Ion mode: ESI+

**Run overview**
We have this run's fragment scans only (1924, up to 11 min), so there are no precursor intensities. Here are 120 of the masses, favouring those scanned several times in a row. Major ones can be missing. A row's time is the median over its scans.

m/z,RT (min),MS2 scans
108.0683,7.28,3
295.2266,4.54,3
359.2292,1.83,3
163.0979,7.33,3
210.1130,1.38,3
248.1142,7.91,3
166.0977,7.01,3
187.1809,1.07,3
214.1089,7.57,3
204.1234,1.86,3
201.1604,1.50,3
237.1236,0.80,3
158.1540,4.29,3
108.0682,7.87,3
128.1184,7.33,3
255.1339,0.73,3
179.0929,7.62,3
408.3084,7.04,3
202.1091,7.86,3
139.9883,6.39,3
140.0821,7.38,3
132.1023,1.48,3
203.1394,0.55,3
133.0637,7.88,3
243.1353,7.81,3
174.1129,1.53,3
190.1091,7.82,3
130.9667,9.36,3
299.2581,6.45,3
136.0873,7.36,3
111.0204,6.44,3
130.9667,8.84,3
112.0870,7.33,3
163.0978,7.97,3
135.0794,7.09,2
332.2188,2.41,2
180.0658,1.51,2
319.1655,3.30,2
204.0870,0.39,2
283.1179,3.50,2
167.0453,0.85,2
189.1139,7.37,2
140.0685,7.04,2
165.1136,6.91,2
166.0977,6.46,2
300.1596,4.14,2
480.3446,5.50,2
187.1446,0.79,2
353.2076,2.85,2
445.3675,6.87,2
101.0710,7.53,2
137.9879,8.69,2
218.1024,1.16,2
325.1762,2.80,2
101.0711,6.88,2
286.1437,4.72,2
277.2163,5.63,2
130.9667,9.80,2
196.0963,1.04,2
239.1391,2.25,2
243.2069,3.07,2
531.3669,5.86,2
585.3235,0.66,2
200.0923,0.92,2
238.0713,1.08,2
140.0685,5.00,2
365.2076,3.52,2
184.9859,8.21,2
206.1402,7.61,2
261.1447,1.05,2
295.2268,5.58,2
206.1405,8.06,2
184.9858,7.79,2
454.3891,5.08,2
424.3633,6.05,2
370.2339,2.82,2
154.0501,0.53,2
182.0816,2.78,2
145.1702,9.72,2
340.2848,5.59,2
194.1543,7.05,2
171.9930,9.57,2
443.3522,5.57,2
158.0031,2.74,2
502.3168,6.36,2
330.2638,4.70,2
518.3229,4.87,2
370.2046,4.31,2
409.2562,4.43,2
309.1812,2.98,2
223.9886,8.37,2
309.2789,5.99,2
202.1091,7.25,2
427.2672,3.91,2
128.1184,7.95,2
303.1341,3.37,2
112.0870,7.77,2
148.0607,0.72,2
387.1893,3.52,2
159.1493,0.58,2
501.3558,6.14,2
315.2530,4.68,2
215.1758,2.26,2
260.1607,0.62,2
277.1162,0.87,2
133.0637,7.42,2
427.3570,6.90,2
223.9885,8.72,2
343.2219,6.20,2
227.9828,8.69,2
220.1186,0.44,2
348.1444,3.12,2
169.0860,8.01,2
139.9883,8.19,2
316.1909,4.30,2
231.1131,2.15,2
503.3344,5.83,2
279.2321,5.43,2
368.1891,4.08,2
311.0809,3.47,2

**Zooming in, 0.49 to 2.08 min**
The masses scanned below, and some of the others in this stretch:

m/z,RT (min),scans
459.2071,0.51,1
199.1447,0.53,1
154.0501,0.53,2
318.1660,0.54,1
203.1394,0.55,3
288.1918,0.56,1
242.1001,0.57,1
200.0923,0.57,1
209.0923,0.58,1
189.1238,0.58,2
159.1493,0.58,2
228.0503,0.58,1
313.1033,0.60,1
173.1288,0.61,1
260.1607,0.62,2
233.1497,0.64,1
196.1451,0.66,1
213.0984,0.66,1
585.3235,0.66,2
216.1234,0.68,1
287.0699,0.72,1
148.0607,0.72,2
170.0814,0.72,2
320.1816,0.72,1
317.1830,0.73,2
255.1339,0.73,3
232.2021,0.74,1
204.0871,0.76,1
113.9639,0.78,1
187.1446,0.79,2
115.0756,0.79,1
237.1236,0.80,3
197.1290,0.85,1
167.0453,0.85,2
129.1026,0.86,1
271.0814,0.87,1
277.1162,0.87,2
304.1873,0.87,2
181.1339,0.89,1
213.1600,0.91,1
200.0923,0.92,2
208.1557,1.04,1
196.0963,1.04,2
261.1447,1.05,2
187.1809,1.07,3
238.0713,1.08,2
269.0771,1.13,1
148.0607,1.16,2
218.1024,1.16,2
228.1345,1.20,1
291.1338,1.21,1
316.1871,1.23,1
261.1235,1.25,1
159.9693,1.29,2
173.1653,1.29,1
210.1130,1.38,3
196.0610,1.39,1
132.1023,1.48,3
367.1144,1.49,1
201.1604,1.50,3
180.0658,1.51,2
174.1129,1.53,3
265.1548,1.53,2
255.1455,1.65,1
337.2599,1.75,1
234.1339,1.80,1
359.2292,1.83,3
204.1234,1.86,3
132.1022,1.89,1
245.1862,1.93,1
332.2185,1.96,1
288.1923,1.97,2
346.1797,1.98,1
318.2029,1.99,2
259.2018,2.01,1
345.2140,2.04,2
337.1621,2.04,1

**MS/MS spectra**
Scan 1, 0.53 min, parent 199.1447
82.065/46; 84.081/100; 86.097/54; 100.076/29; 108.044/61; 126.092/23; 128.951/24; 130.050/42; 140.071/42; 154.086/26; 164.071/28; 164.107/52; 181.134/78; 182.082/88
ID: Tentative composition C10H19N2O2+. Confidence 0.53.
Peak formulas, by exact mass:
- 82.065 = C5H8N+
- 84.081 = C5H10N+
- 86.097 = C5H12N+
- 100.076 = C5H10NO+ (loss of C5H9NO)
- 108.044 = C6H6NO+
- 126.092 = C7H12NO+ (loss of C3H7NO)
- 140.071 = C7H10NO2+ (loss of C3H9N)
- 154.086 = C8H12NO2+ (loss of C2H7N)
- 164.107 = C10H14NO+ (loss of H2O + NH3)
- 181.134 = C10H17N2O+ (loss of H2O)

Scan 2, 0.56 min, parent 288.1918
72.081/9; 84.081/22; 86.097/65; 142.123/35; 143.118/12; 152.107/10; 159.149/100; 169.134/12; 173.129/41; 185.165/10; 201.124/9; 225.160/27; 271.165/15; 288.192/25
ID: Best formula C13H25N3O4 as [M+H]+; not identified further.
Peak formulas, by exact mass:
- 72.081 = C4H10N+
- 84.081 = C5H10N+
- 86.097 = C5H12N+
- 142.123 = C8H16NO+
- 143.118 = C7H15N2O+
- 152.107 = C9H14NO+
- 159.149 = C8H19N2O+
- 169.134 = C9H17N2O+
- 173.129 = C8H17N2O2+
- 185.165 = C10H21N2O+
- 201.124 = C9H17N2O3+ (loss of C4H9NO)
- 225.160 = C12H21N2O2+ (loss of CH5NO2)
- 271.165 = C13H23N2O4+ (loss of NH3)
- 288.192 = C13H26N3O4+ precursor

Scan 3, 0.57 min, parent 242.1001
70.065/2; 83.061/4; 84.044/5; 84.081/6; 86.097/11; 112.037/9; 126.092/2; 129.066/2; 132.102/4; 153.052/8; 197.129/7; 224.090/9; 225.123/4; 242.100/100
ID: Likely formula C9H17NO5 ([M+Na]+, ion C9H17NNaO5+). Confidence 0.97.
Peak formulas, by exact mass:
- 70.065 = C4H8N+
- 84.044 = C4H6NO+
- 84.081 = C5H10N+
- 86.097 = C5H12N+
- 112.037 = C3H7NNaO2+
- 126.092 = C7H12NO+
- 132.102 = C6H14NO2+
- 153.052 = C6H10NaO3+ (loss of C3H7NO2)
- 224.090 = C9H15NNaO4+ (loss of H2O)
- 242.100 = C9H17NNaO5+ precursor
Structure candidates for C9H17NO5 [M+Na]+, most likely first:
- pantothenic acid, CC(C)(CO)C(O)C(=O)NCCC(=O)O (17%)
- none of these (83%)

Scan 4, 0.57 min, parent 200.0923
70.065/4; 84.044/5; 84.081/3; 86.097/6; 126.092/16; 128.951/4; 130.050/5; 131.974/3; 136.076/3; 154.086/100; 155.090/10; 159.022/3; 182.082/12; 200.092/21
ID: Tentative composition C9H14NO4+. Confidence 0.89.
Peak formulas, by exact mass:
- 70.065 = C4H8N+
- 84.044 = C4H6NO+
- 86.097 = C5H12N+
- 126.092 = C7H12NO+ (loss of C2H2O3)
- 130.050 = C5H8NO3+ (loss of C4H6O)
- 154.086 = C8H12NO2+ (loss of CH2O2)
- 182.082 = C9H12NO3+ (loss of H2O)
- 200.092 = C9H14NO4+ precursor

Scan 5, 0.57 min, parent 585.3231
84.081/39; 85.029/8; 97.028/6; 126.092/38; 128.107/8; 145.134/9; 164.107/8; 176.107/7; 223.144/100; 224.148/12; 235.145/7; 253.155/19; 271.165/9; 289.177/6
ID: Tentative composition C25H49N2O13+. Confidence 0.77.
Peak formulas, by exact mass:
- 84.081 = C5H10N+
- 85.029 = C4H5O2+
- 97.028 = C5H5O2+
- 126.092 = C7H12NO+
- 128.107 = C7H14NO+
- 145.134 = C7H17N2O+
- 164.107 = C10H14NO+
- 176.107 = C11H14NO+
- 223.144 = C12H19N2O2+
- 235.145 = C13H19N2O2+
- 253.155 = C13H21N2O3+
- 271.165 = C13H23N2O4+
- 289.177 = C13H25N2O5+

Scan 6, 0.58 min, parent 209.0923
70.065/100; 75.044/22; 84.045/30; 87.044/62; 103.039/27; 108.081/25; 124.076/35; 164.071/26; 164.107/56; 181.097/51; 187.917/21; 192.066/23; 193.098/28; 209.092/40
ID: The ion is C10H13N2O3+. Confidence 0.96.
Peak formulas, by exact mass:
- 70.065 = C4H8N+
- 75.044 = C3H7O2+
- 84.045 = C4H6NO+
- 87.044 = C4H7O2+
- 103.039 = C4H7O3+
- 108.081 = C7H10N+
- 124.076 = C7H10NO+ (loss of C3H3NO2)
- 164.071 = C9H10NO2+ (loss of CH3NO)
- 181.097 = C9H13N2O2+ (loss of CO)
- 192.066 = C10H10NO3+ (loss of NH3)
- 209.092 = C10H13N2O3+ precursor

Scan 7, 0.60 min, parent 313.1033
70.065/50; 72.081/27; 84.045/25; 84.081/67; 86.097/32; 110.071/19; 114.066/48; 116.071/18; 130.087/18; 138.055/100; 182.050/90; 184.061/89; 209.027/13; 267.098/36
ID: Tentative composition C13H17N2O7+. Confidence 0.61.
Peak formulas, by exact mass:
- 70.065 = C4H8N+
- 72.081 = C4H10N+
- 84.045 = C4H6NO+
- 84.081 = C5H10N+
- 86.097 = C5H12N+
- 116.071 = C5H10NO2+
- 130.087 = C6H12NO2+
- 138.055 = C7H8NO2+
- 184.061 = C8H10NO4+
- 267.098 = C12H15N2O5+ (loss of CH2O2)
Structure candidates for C13H16N2O7 [M+H]+, most likely first:
- O=C(Nc1ccccc1)ON=C1OC(CO)C(O)C(O)C1O (10%)
- none of these (90%)

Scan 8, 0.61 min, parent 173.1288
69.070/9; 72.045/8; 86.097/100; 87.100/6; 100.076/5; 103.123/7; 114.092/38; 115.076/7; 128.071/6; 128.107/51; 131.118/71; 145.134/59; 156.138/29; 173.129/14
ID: The ion is C8H17N2O2+. Confidence 1.00. Class: Carboxylic acids and derivatives.
Peak formulas, by exact mass:
- 69.070 = C5H9+
- 72.045 = C3H6NO+
- 86.097 = C5H12N+ (loss of C3H5NO2)
- 100.076 = C5H10NO+ (loss of C3H7NO)
- 103.123 = C5H15N2+ (loss of C3H2O2)
- 114.092 = C6H12NO+ (loss of C2H5NO)
- 115.076 = C6H11O2+ (loss of C2H6N2)
- 128.071 = C6H10NO2+ (loss of C2H7N)
- 128.107 = C7H14NO+ (loss of CH3NO)
- 131.118 = C6H15N2O+ (loss of C2H2O)
- 145.134 = C7H17N2O+ (loss of CO)
- 173.129 = C8H17N2O2+ precursor

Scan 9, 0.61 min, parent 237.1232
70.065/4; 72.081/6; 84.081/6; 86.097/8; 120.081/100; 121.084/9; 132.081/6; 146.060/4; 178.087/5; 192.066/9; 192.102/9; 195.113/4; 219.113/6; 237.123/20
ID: Likely formula C12H16N2O3 ([M+H]+, ion C12H17N2O3+). Confidence 0.84.
Peak formulas, by exact mass:
- 72.081 = C4H10N+
- 84.081 = C5H10N+
- 86.097 = C5H12N+
- 120.081 = C8H10N+
- 132.081 = C9H10N+
- 146.060 = C9H8NO+ (loss of C3H9NO2)
- 178.087 = C10H12NO2+ (loss of C2H5NO)
- 192.066 = C10H10NO3+ (loss of C2H7N)
- 192.102 = C11H14NO2+ (loss of CH3NO)
- 195.113 = C10H15N2O2+ (loss of C2H2O)
- 219.113 = C12H15N2O2+ (loss of H2O)
- 237.123 = C12H17N2O3+ precursor

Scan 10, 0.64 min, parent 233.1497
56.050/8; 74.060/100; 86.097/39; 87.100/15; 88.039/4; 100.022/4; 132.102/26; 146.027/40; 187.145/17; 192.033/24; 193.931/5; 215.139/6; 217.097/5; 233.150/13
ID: Likely formula C10H20N2O4 ([M+H]+, ion C10H21N2O4+). Confidence 0.99. Class: Carboxylic acids and derivatives.
Peak formulas, by exact mass:
- 56.050 = C3H6N+
- 74.060 = C3H8NO+
- 86.097 = C5H12N+
- 132.102 = C6H14NO2+
- 187.145 = C9H19N2O2+ (loss of CH2O2)
- 215.139 = C10H19N2O3+ (loss of H2O)
- 233.150 = C10H21N2O4+ precursor

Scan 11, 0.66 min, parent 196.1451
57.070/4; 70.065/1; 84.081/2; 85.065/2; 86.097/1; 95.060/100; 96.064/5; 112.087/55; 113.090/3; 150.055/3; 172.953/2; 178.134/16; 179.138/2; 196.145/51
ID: Likely formula C10H17N3O ([M+H]+, ion C10H18N3O+). Confidence 1.00. Class: Fatty Acyls.
Peak formulas, by exact mass:
- 95.060 = C5H7N2+
- 112.087 = C5H10N3+ (loss of C5H8O)
- 178.134 = C10H16N3+ (loss of H2O)
- 196.145 = C10H18N3O+ precursor

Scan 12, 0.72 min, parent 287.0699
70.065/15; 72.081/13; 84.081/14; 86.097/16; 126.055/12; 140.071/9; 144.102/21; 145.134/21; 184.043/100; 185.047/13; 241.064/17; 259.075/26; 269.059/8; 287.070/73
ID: Tentative composition C11H15N2O5S+. Confidence 0.74.
Peak formulas, by exact mass:
- 70.065 = C4H8N+
- 72.081 = C4H10N+
- 84.081 = C5H10N+
- 86.097 = C5H12N+
- 126.055 = C6H8NO2+
- 140.071 = C7H10NO2+
- 184.043 = C8H10NO2S+
- 241.064 = C10H13N2O3S+ (loss of CH2O2)
- 259.075 = C10H15N2O4S+ (loss of CO)
- 269.059 = C11H13N2O4S+ (loss of H2O)
- 287.070 = C11H15N2O5S+ precursor

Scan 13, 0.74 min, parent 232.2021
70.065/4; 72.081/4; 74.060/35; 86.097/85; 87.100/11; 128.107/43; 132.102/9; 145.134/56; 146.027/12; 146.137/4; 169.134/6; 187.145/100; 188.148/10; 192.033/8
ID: Likely formula C11H22N2O2 ([M+NH4]+, ion C11H26N3O2+). Confidence 0.87. Class: Carboxylic acids and derivatives.
Peak formulas, by exact mass:
- 72.081 = C4H10N+
- 74.060 = C3H8NO+
- 86.097 = C5H12N+
- 128.107 = C7H14NO+
- 132.102 = C6H14NO2+
- 145.134 = C7H17N2O+ (loss of C4H9NO)
- 169.134 = C9H17N2O+
- 187.145 = C9H19N2O2+ (loss of C2H7N)

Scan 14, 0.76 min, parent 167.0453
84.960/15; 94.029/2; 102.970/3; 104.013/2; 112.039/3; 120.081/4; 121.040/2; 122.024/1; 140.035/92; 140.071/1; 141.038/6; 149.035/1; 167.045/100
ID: Likely formula C7H6N2O3 ([M+H]+, ion C7H7N2O3+). Confidence 0.98. Class: Pyridines and derivatives.
Peak formulas, by exact mass:
- 140.035 = C6H6NO3+ (loss of HCN)
- 167.045 = C7H7N2O3+ precursor
Structure candidates for C7H6N2O3 [M+H]+, most likely first:
- 6-carbamoylpyridine-2-carboxylic acid, NC(=O)c1cccc(C(=O)O)n1 (12%)
- 2-carbamoylpyridine-4-carboxylic acid, NC(=O)c1cc(C(=O)O)ccn1 (8%)
- none of these (80%)

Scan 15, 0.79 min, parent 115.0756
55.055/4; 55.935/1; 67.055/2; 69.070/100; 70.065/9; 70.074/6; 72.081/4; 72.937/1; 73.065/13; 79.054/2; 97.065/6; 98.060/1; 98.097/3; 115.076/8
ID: Likely formula C6H10O2 ([M+H]+, ion C6H11O2+). Confidence 0.99.
Peak formulas, by exact mass:
- 69.070 = C5H9+ (loss of CH2O2)
- 73.065 = C4H9O+ (loss of C2H2O)
- 97.065 = C6H9O+ (loss of H2O)
- 115.076 = C6H11O2+ precursor
Structure candidates for C6H10O2 [M+H]+, most likely first:
- Caprolactone, O=C1CCCCCO1 (28%)
- 5-Hexanolide, CC1CCCC(=O)O1 (5%)
- Gamma-Caprolactone, CCC1CCC(=O)O1 (4%)
- none of these (63%)

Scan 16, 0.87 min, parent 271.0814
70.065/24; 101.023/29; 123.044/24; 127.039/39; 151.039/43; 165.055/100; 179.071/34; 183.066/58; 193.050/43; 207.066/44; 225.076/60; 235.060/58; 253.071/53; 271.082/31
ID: C12H15O7+ fits the precursor's mass; [M+H]+ of C12H14O7. Structure not assigned.
Peak formulas, by exact mass:
- 101.023 = C4H5O3+
- 123.044 = C7H7O2+
- 127.039 = C6H7O3+
- 151.039 = C8H7O3+
- 165.055 = C9H9O3+
- 179.071 = C10H11O3+ (loss of C2H4O4)
- 183.066 = C9H11O4+ (loss of C3H4O3)
- 193.050 = C10H9O4+ (loss of C2H6O3)
- 207.066 = C11H11O4+ (loss of CH2O2 + H2O)
- 225.076 = C11H13O5+ (loss of CH2O2)
- 235.060 = C12H11O5+ (loss of 2 H2O)
- 253.071 = C12H13O6+ (loss of H2O)
- 271.082 = C12H15O7+ precursor

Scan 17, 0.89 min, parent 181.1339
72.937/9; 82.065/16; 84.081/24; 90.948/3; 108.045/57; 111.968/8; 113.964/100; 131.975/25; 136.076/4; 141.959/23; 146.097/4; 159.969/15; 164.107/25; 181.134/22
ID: The ion is C10H17N2O+. Possibly formed in the source. Much of the strong signal is not assigned to this ion.

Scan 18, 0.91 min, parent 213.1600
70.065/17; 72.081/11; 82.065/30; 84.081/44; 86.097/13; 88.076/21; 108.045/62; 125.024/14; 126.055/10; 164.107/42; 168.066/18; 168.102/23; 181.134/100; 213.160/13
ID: The ion is C11H21N2O2+. Confidence 0.95.
Peak formulas, by exact mass:
- 70.065 = C4H8N+
- 72.081 = C4H10N+
- 82.065 = C5H8N+
- 84.081 = C5H10N+
- 86.097 = C5H12N+
- 88.076 = C4H10NO+
- 108.045 = C6H6NO+
- 126.055 = C6H8NO2+ (loss of C5H13N)
- 164.107 = C10H14NO+
- 168.102 = C9H14NO2+ (loss of C2H7N)
- 181.134 = C10H17N2O+ (loss of CH4O)
- 213.160 = C11H21N2O2+ precursor

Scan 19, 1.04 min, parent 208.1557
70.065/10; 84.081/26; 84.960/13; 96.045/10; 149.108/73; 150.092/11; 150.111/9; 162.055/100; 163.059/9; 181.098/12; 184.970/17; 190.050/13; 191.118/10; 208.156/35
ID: Low-mass fragments fit 150.092 C9H12NO+, 149.108 C9H13N2+.

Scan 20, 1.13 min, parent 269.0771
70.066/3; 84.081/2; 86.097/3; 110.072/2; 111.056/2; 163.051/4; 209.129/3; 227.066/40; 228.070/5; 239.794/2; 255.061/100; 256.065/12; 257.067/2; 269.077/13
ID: Ranked ion formulas (unconfirmed): C11H13N2O6+, score 0.89. If right, neutral C11H12N2O6, [M+H]+. Under C11H13N2O6+: peaks explained: 255.061 C10H11N2O6+, 227.066 C9H11N2O5+, 163.051 C8H7N2O2+. Precursor loses C2H2O to 227.066.

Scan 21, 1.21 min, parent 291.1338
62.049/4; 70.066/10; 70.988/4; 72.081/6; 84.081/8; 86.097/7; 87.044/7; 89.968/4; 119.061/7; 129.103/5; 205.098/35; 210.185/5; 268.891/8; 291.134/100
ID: Likely formula C15H18N2O4 ([M+H]+, ion C15H19N2O4+). Confidence 0.74.
Peak formulas, by exact mass:
- 70.066 = C4H8N+
- 72.081 = C4H10N+
- 84.081 = C5H10N+
- 86.097 = C5H12N+
- 87.044 = C4H7O2+
- 119.061 = C7H7N2+
- 129.103 = C6H13N2O+
- 205.098 = C11H13N2O2+ (loss of C4H6O2)
- 291.134 = C15H19N2O4+ precursor

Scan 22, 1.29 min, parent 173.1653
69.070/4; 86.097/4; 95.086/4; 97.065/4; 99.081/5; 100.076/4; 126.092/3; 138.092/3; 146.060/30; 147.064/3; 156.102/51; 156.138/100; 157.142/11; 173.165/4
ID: Likely formula C9H20N2O ([M+H]+, ion C9H21N2O+). Confidence 0.85.
Peak formulas, by exact mass:
- 69.070 = C5H9+
- 99.081 = C6H11O+ (loss of C3H10N2)
- 156.138 = C9H18NO+ (loss of NH3)
- 173.165 = C9H21N2O+ precursor
Structure candidates for C9H20N2O [M+H]+, most likely first:
- N-(3-aminopropyl)hexanamide, CCCCCC(=O)NCCCN (in silico) (13%)
- N-(3-aminopropyl)-2,3-dimethylbutanamide, CC(C)C(C)C(=O)NCCCN (5%)
- N-(3-aminopropyl)-3-methylpentanamide, CCC(C)CC(=O)NCCCN (3%)
- none of these (79%)

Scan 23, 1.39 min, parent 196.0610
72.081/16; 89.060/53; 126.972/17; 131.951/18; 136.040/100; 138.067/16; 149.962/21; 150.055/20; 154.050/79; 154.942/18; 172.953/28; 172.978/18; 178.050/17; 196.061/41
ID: Likely formula C9H9NO4 ([M+H]+, ion C9H10NO4+).

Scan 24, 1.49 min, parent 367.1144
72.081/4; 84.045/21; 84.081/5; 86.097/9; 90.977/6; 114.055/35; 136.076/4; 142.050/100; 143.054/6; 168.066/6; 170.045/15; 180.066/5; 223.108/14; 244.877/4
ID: Tentative composition C16H19N2O8+. Confidence 0.61.
Peak formulas, by exact mass:
- 84.045 = C4H6NO+
- 84.081 = C5H10N+
- 86.097 = C5H12N+
- 114.055 = C5H8NO2+
- 136.076 = C8H10NO+
- 142.050 = C6H8NO3+
- 168.066 = C8H10NO3+
- 170.045 = C7H8NO4+
- 180.066 = C9H10NO3+
- 223.108 = C11H15N2O3+

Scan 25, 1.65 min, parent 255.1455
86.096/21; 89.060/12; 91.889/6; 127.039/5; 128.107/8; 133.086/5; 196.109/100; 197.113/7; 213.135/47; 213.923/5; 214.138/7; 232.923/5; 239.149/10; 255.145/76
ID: Tentative composition C11H19N4O3+. Confidence 0.57.
Peak formulas, by exact mass:
- 86.096 = C5H12N+
- 127.039 = C6H7O3+
- 128.107 = C7H14NO+
- 196.109 = C9H14N3O2+ (loss of C2H5NO)
- 213.135 = C9H17N4O2+ (loss of C2H2O)
- 255.145 = C11H19N4O3+ precursor

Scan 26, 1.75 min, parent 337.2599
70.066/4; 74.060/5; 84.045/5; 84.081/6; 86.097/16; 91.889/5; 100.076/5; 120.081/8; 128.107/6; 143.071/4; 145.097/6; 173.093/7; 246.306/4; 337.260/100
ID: Low-mass fragments fit 145.097 C6H13N2O2+, 128.107 C7H14NO+, 120.081 C8H10N+, 100.076 C5H10NO+, 86.097 C5H12N+, 84.081 C5H10N+, 84.045 C4H6NO+, 74.060 C3H8NO+, 70.066 C4H8N+. Possible markers: 120.081 (phenylalanine immonium), 86.097 (leucine or isoleucine immonium), 84.081 (lysine or pipecolate immonium).

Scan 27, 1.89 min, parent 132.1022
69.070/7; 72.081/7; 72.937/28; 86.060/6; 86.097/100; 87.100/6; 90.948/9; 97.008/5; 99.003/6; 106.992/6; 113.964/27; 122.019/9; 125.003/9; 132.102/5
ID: The ion is C6H14NO2+. Possibly formed in the source. Confidence 1.00.
Peak formulas, by exact mass:
- 69.070 = C5H9+ (loss of CH5NO2)
- 72.081 = C4H10N+ (loss of C2H4O2)
- 86.060 = C4H8NO+ (loss of C2H6O)
- 86.097 = C5H12N+ (loss of CH2O2)
- 132.102 = C6H14NO2+ precursor

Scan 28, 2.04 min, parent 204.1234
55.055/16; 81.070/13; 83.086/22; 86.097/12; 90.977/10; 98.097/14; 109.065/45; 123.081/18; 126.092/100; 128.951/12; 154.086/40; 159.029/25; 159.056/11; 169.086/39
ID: The ion is C9H18NO4+. Confidence 0.99.
Peak formulas, by exact mass:
- 55.055 = C4H7+
- 81.070 = C6H9+
- 83.086 = C6H11+
- 86.097 = C5H12N+
- 98.097 = C6H12N+
- 109.065 = C7H9O+
- 123.081 = C8H11O+
- 126.092 = C7H12NO+ (loss of C2H6O3)
- 154.086 = C8H12NO2+
- 169.086 = C9H13O3+ (loss of H2O + NH3)

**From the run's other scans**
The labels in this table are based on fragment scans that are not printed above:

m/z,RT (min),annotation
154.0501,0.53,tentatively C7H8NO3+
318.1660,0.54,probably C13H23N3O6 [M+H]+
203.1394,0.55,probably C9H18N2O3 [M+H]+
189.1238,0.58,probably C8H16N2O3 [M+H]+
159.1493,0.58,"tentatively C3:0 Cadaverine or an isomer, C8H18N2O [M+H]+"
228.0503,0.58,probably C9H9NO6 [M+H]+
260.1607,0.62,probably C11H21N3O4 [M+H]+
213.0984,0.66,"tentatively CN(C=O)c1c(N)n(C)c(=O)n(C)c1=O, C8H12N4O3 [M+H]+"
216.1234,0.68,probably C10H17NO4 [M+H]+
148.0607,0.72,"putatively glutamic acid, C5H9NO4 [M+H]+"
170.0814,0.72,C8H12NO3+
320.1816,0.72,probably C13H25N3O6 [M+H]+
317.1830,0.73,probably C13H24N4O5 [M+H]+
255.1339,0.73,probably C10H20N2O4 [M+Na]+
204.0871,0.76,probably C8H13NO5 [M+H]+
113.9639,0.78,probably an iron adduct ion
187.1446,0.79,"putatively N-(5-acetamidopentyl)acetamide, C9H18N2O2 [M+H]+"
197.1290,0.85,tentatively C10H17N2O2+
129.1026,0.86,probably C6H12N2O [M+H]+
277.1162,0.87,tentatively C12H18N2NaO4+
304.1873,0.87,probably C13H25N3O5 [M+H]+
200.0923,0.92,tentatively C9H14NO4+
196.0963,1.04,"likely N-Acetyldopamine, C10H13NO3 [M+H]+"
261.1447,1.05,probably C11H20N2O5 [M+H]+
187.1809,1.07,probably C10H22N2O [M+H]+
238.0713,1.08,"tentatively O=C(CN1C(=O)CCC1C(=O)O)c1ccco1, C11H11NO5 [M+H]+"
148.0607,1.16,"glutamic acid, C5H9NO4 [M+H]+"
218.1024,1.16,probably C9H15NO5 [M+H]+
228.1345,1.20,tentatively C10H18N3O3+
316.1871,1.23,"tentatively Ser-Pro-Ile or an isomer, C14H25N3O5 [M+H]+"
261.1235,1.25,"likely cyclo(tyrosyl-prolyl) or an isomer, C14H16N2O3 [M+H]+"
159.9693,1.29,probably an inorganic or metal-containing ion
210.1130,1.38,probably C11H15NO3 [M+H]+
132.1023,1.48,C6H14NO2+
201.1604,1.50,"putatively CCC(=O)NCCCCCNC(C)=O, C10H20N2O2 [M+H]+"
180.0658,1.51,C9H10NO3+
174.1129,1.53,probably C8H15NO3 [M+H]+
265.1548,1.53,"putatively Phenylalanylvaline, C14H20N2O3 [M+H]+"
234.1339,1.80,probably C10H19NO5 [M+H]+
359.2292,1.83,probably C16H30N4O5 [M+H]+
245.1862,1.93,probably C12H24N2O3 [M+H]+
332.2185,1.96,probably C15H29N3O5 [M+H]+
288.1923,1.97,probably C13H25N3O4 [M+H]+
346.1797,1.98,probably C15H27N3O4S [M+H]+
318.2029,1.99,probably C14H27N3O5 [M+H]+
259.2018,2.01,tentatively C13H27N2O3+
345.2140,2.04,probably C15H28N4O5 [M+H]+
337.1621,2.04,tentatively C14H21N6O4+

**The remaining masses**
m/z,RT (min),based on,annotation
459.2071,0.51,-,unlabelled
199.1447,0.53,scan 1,tentatively C10H19N2O2+
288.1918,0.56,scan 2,probably C13H25N3O4 [M+H]+
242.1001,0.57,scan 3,probably C9H17NO5 [M+Na]+
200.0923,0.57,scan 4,tentatively C9H14NO4+
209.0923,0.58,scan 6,C10H13N2O3+
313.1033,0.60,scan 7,tentatively C13H17N2O7+
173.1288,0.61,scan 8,C8H17N2O2+
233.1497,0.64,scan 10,probably C10H20N2O4 [M+H]+
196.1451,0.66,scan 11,probably C10H17N3O [M+H]+
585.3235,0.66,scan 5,tentatively C25H49N2O13+
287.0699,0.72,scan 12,tentatively C11H15N2O5S+
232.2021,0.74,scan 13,probably C11H22N2O2 [M+NH4]+
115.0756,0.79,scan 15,probably C6H10O2 [M+H]+
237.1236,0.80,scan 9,probably C12H16N2O3 [M+H]+
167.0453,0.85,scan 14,probably C7H6N2O3 [M+H]+
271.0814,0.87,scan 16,probably C12H14O7 [M+H]+
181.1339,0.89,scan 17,probably C10H17N2O+ (the spectrum may be mixed)
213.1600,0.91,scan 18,C11H21N2O2+
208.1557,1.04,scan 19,unlabelled
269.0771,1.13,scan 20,unlabelled
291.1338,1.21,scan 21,probably C15H18N2O4 [M+H]+
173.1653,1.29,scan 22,probably C9H20N2O [M+H]+
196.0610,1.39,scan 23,probably C9H9NO4 [M+H]+
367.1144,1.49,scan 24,tentatively C16H19N2O8+
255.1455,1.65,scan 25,tentatively C11H19N4O3+
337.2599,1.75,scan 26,unlabelled
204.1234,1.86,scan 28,C9H18NO4+
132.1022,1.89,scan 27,C6H14NO2+